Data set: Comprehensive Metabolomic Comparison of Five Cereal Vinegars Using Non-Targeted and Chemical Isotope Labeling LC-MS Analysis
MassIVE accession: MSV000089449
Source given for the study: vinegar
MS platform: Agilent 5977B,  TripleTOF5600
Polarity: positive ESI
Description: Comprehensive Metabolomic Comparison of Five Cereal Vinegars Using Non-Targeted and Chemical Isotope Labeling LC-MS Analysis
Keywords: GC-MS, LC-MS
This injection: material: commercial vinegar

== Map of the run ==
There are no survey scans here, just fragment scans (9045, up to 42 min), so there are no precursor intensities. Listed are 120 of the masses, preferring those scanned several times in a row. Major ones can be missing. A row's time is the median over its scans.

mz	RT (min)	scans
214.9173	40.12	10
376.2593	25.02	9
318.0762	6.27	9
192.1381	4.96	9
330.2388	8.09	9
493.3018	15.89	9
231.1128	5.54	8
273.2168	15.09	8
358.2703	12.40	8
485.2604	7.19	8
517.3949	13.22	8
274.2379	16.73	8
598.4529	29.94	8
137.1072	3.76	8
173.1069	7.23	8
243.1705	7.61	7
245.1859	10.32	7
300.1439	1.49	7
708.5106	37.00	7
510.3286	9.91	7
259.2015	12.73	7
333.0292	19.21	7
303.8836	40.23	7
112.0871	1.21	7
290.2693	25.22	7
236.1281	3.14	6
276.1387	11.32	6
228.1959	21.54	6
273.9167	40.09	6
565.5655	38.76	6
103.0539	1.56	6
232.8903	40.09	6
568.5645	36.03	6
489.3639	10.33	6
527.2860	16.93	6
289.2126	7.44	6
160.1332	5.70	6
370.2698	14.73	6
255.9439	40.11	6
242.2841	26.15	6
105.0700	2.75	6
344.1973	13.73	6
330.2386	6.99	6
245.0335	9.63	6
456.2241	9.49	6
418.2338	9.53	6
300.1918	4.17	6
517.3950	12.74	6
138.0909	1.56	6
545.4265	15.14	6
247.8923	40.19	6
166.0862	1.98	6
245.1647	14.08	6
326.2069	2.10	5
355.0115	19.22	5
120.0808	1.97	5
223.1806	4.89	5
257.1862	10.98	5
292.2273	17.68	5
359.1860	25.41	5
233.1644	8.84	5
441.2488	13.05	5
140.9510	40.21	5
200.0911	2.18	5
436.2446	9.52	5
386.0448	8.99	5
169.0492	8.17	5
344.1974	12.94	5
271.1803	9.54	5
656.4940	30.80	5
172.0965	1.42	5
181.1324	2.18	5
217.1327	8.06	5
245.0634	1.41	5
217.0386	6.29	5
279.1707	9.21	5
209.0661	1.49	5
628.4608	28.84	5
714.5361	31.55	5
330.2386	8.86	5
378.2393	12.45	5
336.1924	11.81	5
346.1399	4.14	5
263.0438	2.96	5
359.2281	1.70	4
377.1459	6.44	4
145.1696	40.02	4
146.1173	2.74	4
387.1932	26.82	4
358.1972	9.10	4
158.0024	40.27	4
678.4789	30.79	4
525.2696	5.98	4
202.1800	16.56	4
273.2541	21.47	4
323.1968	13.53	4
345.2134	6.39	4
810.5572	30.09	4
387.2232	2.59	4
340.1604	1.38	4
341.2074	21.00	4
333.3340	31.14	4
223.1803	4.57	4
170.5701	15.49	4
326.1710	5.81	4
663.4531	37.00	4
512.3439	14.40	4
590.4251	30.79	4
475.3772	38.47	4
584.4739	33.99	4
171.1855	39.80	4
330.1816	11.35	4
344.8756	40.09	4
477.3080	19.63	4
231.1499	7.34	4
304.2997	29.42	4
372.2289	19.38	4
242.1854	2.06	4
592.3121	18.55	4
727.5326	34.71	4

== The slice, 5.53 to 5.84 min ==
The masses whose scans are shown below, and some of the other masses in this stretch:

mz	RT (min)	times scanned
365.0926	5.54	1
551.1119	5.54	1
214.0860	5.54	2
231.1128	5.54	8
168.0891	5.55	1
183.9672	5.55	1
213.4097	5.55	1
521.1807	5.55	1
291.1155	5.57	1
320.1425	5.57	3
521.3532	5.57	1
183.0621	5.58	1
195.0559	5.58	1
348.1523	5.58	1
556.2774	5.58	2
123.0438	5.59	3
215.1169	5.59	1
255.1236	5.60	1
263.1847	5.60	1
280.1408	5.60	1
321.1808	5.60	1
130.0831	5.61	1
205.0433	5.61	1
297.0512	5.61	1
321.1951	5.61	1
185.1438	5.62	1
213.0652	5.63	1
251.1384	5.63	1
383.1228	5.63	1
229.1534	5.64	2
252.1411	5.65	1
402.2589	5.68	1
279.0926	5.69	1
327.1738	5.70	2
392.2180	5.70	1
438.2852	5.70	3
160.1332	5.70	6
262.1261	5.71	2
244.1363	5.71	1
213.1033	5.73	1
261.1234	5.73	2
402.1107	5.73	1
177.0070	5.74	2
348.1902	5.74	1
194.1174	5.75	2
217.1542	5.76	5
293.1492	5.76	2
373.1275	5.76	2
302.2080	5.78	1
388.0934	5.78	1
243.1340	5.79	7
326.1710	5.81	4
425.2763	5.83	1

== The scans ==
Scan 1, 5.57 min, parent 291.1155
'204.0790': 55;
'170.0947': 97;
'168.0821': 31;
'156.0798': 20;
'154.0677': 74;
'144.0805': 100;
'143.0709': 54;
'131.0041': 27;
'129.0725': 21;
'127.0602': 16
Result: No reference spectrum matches. Formula: undetermined. Small ions: 144.0805 C10H10N+.

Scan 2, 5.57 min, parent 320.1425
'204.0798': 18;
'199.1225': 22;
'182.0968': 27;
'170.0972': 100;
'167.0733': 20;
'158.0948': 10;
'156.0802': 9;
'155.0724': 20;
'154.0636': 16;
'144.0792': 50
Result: Likely formula C16H21N3O2S ([M+H]+, ion C16H22N3O2S+). Confidence 0.94.
Peak formulas, by exact mass:
- 154.0636 = C3H12N3O2S+
- 155.0724 = C11H9N+•
- 156.0802 = C11H10N+
- 170.0972 = C12H12N+
- 199.1225 = C13H15N2+
Structure candidates for C16H21N3O2S [M+H]+, most likely first:
- NC(CSCCC1NCCc2c1[nH]c1ccccc21)C(=O)O (in silico) (0.12)
- none of these (0.88)

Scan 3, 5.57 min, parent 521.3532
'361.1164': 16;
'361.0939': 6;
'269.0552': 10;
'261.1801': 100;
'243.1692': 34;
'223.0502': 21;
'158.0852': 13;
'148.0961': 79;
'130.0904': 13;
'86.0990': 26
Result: Ion formula probably C24H49N4O8+. This ion alone may not settle the call. Confidence 0.89.
Peak formulas, by exact mass:
- 148.0961 = C6H14NO3+
- 158.0852 = C10H10N2+•
- 223.0502 = C13H7N2O2+
- 243.1692 = C12H23N2O3+
- 261.1801 = C12H25N2O4+

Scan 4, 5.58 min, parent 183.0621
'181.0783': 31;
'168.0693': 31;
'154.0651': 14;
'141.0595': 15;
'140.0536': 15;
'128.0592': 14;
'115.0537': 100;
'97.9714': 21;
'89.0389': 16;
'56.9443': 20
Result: Ion formula probably C7H12NaO4+. The call may need more than this one scan.

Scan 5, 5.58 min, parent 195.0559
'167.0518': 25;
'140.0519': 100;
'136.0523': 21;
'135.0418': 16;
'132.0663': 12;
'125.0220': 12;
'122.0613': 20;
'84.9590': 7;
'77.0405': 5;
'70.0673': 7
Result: Ion formula probably C12H7N2O+. This ion alone may not settle the call. Some main peaks are unassigned, so the spectrum may be mixed.

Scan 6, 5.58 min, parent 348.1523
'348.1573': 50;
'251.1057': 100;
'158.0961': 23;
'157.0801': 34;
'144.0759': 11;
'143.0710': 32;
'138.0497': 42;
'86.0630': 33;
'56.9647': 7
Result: Ion formula probably C15H23N3NaO5+. This ion alone may not settle the call.

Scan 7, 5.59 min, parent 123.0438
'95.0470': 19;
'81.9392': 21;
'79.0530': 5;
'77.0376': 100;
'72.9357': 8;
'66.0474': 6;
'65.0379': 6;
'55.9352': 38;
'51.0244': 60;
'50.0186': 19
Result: Likely formula C7H6O2 ([M+H]+, ion C7H7O2+).

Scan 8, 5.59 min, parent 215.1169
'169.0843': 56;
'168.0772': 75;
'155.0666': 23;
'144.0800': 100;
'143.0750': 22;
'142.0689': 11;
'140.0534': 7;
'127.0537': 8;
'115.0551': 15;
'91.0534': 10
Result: Likely formula C13H14N2O ([M+H]+, ion C13H15N2O+). Some main peaks are unassigned, so the spectrum may be mixed.

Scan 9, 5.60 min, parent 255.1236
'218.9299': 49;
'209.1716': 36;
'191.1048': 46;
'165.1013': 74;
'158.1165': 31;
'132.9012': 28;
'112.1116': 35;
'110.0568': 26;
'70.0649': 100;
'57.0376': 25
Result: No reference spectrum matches. Formula: undetermined. Small ions: 112.1116 C7H14N+, 70.0649 C4H8N+. Commonly read as 70.0649 (proline immonium), though other structures fit.

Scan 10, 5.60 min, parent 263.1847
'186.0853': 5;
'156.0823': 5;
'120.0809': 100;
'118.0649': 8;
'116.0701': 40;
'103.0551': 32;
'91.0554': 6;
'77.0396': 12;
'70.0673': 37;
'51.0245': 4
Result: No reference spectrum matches. Formula: undetermined. Small ions: 118.0649 C8H8N+, 103.0551 C8H7+, 91.0554 C7H7+, 77.0396 C6H5+.

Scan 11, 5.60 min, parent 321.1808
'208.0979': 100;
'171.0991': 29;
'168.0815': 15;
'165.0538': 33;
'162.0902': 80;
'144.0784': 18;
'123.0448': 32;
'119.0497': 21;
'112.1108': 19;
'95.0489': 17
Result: Likely formula C17H24N2O4 ([M+H]+, ion C17H25N2O4+). Confidence 0.92.
Peak formulas, by exact mass:
- 95.0489 = C6H7O+
- 119.0497 = C8H7O+
- 123.0448 = C7H7O2+
- 165.0538 = C9H9O3+
- 168.0815 = C12H10N+
- 208.0979 = C11H14NO3+
Structure candidates for C17H24N2O4 [M+H]+, most likely first:
- CC(NC(Cc1ccc(O)cc1)C(=O)O)C(=O)NC1CCCC1 (in silico) (0.13)
- none of these (0.87)

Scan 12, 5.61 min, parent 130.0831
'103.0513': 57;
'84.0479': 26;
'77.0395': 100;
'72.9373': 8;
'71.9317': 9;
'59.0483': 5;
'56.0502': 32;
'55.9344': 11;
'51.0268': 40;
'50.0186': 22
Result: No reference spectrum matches. Formula: undetermined.

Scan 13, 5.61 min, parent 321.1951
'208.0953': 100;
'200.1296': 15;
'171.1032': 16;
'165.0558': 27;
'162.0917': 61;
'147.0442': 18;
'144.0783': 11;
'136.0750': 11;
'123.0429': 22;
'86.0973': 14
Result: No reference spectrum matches. Formula: undetermined. Small ions: 86.0973 C5H12N+.

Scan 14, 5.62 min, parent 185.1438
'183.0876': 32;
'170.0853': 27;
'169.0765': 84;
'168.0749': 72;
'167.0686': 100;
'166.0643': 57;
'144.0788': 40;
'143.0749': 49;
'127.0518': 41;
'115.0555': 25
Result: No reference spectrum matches. Formula: undetermined.

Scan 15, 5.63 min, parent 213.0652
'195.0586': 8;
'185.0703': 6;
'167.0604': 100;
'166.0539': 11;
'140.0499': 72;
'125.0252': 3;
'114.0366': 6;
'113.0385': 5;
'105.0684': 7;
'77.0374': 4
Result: Likely formula C12H8N2O2 ([M+H]+, ion C12H9N2O2+). Confidence 0.99.
Peak formulas, by exact mass:
- 113.0385 = C9H5+
- 140.0499 = C10H6N+ (C2H3NO2 lost)
- 166.0539 = C11H6N2+•
- 167.0604 = C11H7N2+ (CH2O2 lost)
- 185.0703 = C11H9N2O+ (CO lost)
Structure candidates for C12H8N2O2 [M+H]+, most likely first:
- 1H-pyrrolo[3,2-h]quinoline-2-carboxylic acid, O=C(O)c1cc2ccc3cccnc3c2[nH]1 (0.06)
- 9H-pyrido[3,4-b]indole-3-carboxylic acid, O=C(O)c1cc2c(cn1)[nH]c1ccccc12 (0.06)
- none of these (0.88)

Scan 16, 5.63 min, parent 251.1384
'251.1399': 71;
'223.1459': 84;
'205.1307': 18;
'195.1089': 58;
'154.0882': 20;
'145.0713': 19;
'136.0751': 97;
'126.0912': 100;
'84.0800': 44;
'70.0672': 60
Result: Likely formula C13H18N2O3 ([M+H]+, ion C13H19N2O3+). Confidence 0.95.
Peak formulas, by exact mass:
- 84.0800 = C5H10N+
- 126.0912 = C7H12NO+
- 136.0751 = C8H10NO+
- 223.1459 = C12H19N2O2+ (CO lost)
- 251.1399 = C13H19N2O3+ (precursor)

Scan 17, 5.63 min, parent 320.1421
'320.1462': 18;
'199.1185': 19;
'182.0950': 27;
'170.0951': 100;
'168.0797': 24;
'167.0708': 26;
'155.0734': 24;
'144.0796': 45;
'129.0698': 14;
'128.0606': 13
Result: Likely formula C16H21N3O2S ([M+H]+, ion C16H22N3O2S+).

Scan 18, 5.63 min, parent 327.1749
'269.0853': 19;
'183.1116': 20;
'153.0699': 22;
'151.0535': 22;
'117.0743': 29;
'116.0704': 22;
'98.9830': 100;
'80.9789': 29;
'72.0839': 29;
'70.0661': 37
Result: Ion formula probably C15H24N3O5+. What was isolated is the M+1 isotope of that ion.

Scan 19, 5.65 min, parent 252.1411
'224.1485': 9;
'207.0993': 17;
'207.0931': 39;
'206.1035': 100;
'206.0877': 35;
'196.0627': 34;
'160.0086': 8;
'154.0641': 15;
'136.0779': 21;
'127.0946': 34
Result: Ion formula probably C13H19N2O3+. What was isolated is the M+1 isotope of that ion.

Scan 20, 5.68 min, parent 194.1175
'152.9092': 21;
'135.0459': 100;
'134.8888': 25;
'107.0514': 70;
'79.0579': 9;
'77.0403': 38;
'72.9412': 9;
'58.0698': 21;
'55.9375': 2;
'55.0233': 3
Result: Ion formula probably C11H16NO2+. The call may need more than this one scan. Some main peaks are unassigned, so the spectrum may be mixed.

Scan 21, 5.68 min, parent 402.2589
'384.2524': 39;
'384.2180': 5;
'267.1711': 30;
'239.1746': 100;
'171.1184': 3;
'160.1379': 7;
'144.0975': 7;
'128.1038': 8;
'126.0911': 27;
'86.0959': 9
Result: Likely formula C19H35N3O6 ([M+H]+, ion C19H36N3O6+). Confidence 0.96.
Peak formulas, by exact mass:
- 86.0959 = C5H12N+
- 126.0911 = C7H12NO+
- 239.1746 = C13H23N2O2+
- 267.1711 = C14H23N2O3+
- 384.2524 = C19H34N3O5+ (H2O lost)

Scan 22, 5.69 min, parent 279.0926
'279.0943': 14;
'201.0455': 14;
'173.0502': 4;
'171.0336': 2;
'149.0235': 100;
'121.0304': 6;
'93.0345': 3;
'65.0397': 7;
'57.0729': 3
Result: Composition C18H16OP+; not identified further. Some main peaks are unassigned, so the spectrum may be mixed.

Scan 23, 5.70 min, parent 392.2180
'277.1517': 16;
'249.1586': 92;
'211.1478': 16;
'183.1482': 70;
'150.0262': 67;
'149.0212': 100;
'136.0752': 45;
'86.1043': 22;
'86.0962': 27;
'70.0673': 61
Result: Ion formula probably C20H30N3O5+. The call may need more than this one scan. Confidence 0.57.
Peak formulas, by exact mass:
- 86.0962 = C5H12N+
- 136.0752 = C8H10NO+
- 183.1482 = C10H19N2O+
- 211.1478 = C16H19+
- 249.1586 = C14H21N2O2+

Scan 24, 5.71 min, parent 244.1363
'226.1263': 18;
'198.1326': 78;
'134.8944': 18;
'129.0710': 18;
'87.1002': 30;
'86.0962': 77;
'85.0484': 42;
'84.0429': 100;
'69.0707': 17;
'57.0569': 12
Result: Ion formula probably C11H19N2O4+. What was isolated is the M+1 isotope of that ion.

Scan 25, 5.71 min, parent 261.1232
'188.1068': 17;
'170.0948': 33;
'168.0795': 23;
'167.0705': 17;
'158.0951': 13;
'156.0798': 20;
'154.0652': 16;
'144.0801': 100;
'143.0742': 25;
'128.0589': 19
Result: Likely formula C14H16N2O3 ([M+H]+, ion C14H17N2O3+). Confidence 0.99.
Peak formulas, by exact mass:
- 143.0742 = C10H9N+•
- 144.0801 = C10H10N+
- 154.0652 = C11H8N+
- 167.0705 = C9H11O3+ (C5H6N2 lost)
- 168.0795 = C9H12O3+•
- 188.1068 = C12H14NO+ (C2H3NO2 lost)

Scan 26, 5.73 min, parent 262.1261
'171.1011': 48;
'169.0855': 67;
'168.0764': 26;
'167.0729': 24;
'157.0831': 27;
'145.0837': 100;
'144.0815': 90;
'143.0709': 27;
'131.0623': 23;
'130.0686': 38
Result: Composition C14H17N2O3+; not identified further. What was isolated is the M+1 isotope of that ion.

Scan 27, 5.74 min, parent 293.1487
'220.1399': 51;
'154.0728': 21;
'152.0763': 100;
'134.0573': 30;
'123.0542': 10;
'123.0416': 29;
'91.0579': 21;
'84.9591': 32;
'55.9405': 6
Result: Ion formula probably C15H21N2O4+. This scan alone may not settle the call.

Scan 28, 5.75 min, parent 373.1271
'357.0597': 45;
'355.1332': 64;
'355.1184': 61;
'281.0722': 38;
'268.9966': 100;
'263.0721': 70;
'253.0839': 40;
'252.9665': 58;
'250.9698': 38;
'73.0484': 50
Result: Ion formula probably C20H21O7+. This scan alone may not settle the call. Some main peaks are unassigned, so the spectrum may be mixed.

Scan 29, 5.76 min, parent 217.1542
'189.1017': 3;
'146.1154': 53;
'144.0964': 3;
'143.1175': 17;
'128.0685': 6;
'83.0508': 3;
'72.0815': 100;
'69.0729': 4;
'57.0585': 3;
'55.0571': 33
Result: Ion formula probably C10H21N2O3+. The call may need more than this one scan. Confidence 0.61.
Peak formulas, by exact mass:
- 72.0815 = C4H10N+
- 143.1175 = C7H15N2O+ (C3H6O2 lost)

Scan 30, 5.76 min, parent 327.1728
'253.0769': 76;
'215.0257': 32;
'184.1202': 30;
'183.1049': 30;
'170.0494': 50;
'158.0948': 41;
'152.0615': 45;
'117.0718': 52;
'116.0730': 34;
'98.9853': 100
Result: Ion formula probably C15H24N3O5+. What was isolated is the M+1 isotope of that ion.

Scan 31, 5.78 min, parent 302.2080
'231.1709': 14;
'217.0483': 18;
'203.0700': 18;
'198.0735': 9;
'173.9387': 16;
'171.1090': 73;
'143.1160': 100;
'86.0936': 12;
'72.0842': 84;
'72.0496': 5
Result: Ion formula probably C14H28N3O4+. The call may need more than this one scan. Some main peaks are unassigned, so the spectrum may be mixed.

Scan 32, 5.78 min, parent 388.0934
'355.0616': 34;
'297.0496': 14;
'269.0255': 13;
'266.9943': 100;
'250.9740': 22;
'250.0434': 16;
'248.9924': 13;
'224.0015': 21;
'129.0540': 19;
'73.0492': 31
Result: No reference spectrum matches. Formula: undetermined.

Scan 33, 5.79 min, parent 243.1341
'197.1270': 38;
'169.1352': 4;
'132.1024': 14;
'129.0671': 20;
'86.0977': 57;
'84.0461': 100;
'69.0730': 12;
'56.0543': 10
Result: Composition C11H19N2O4+; not identified further. This scan alone may not settle the call.

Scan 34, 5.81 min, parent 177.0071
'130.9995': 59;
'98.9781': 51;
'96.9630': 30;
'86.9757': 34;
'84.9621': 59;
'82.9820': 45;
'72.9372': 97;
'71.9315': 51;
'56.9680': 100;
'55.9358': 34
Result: Likely inorganic or metal-containing ion. Confidence 0.80.

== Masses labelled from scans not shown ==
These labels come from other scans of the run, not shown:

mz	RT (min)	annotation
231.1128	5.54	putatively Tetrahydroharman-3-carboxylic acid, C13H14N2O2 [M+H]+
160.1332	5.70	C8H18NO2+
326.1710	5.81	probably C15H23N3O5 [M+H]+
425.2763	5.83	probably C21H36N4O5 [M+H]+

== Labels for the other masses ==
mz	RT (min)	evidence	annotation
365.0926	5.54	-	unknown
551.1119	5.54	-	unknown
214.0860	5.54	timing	probably [M+H-NH3]+ of the molecule that gives 231.1128 (putatively Tetrahydroharman-3-carboxylic acid)
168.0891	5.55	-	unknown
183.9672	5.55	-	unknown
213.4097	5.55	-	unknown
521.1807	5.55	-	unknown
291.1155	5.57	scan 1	unknown
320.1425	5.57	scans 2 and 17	probably C16H21N3O2S [M+H]+
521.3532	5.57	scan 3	tentatively C24H49N4O8+
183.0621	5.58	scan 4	tentatively C7H12NaO4+
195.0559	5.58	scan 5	tentatively C12H7N2O+ (the spectrum may be mixed)
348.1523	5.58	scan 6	tentatively C15H23N3NaO5+
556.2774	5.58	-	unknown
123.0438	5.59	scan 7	probably C7H6O2 [M+H]+
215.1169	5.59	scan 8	probably C13H14N2O [M+H]+ (the spectrum may be mixed)
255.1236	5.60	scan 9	unknown
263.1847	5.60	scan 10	unknown
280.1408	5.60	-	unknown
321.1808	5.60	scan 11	probably C17H24N2O4 [M+H]+
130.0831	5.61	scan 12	unknown
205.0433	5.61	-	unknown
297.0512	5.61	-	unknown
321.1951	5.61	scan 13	unknown
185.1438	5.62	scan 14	unknown
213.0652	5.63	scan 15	probably C12H8N2O2 [M+H]+
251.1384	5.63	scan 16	probably C13H18N2O3 [M+H]+
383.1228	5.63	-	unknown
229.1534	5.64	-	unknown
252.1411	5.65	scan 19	perhaps an isotope peak of C13H19N2O3+
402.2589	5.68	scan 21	probably C19H35N3O6 [M+H]+
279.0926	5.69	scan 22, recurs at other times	probably C18H16OP+ (the spectrum may be mixed) (perhaps background, or a peak's tail)
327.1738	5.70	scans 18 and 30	perhaps an isotope peak of C15H24N3O5+
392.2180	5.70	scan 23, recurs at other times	tentatively C20H30N3O5+ (perhaps background, or a peak's tail)
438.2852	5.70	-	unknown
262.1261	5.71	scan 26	perhaps an isotope peak of C14H17N2O3+
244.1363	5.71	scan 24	perhaps an isotope peak of C11H19N2O4+
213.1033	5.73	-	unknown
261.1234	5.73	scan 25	probably C14H16N2O3 [M+H]+
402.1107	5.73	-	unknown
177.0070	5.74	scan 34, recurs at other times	probably an inorganic or metal-containing ion (perhaps background, or a peak's tail)
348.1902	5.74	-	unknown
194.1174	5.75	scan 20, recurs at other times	tentatively C11H16NO2+ (the spectrum may be mixed) (perhaps background, or a peak's tail)
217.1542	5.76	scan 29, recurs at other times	tentatively C10H21N2O3+ (perhaps background, or a peak's tail)
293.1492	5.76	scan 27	tentatively C15H21N2O4+
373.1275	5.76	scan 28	tentatively C20H21O7+ (the spectrum may be mixed)
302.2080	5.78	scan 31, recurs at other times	tentatively C14H28N3O4+ (the spectrum may be mixed) (perhaps background, or a peak's tail)
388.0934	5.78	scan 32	unknown
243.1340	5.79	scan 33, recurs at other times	probably C11H19N2O4+ (perhaps background, or a peak's tail)

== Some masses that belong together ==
- At 5.54 min, 2 masses probably come from one molecule, putatively Tetrahydroharman-3-carboxylic acid (C13H14N2O2): 231.1128 [M+H]+ and 214.0860 [M+H-NH3]+.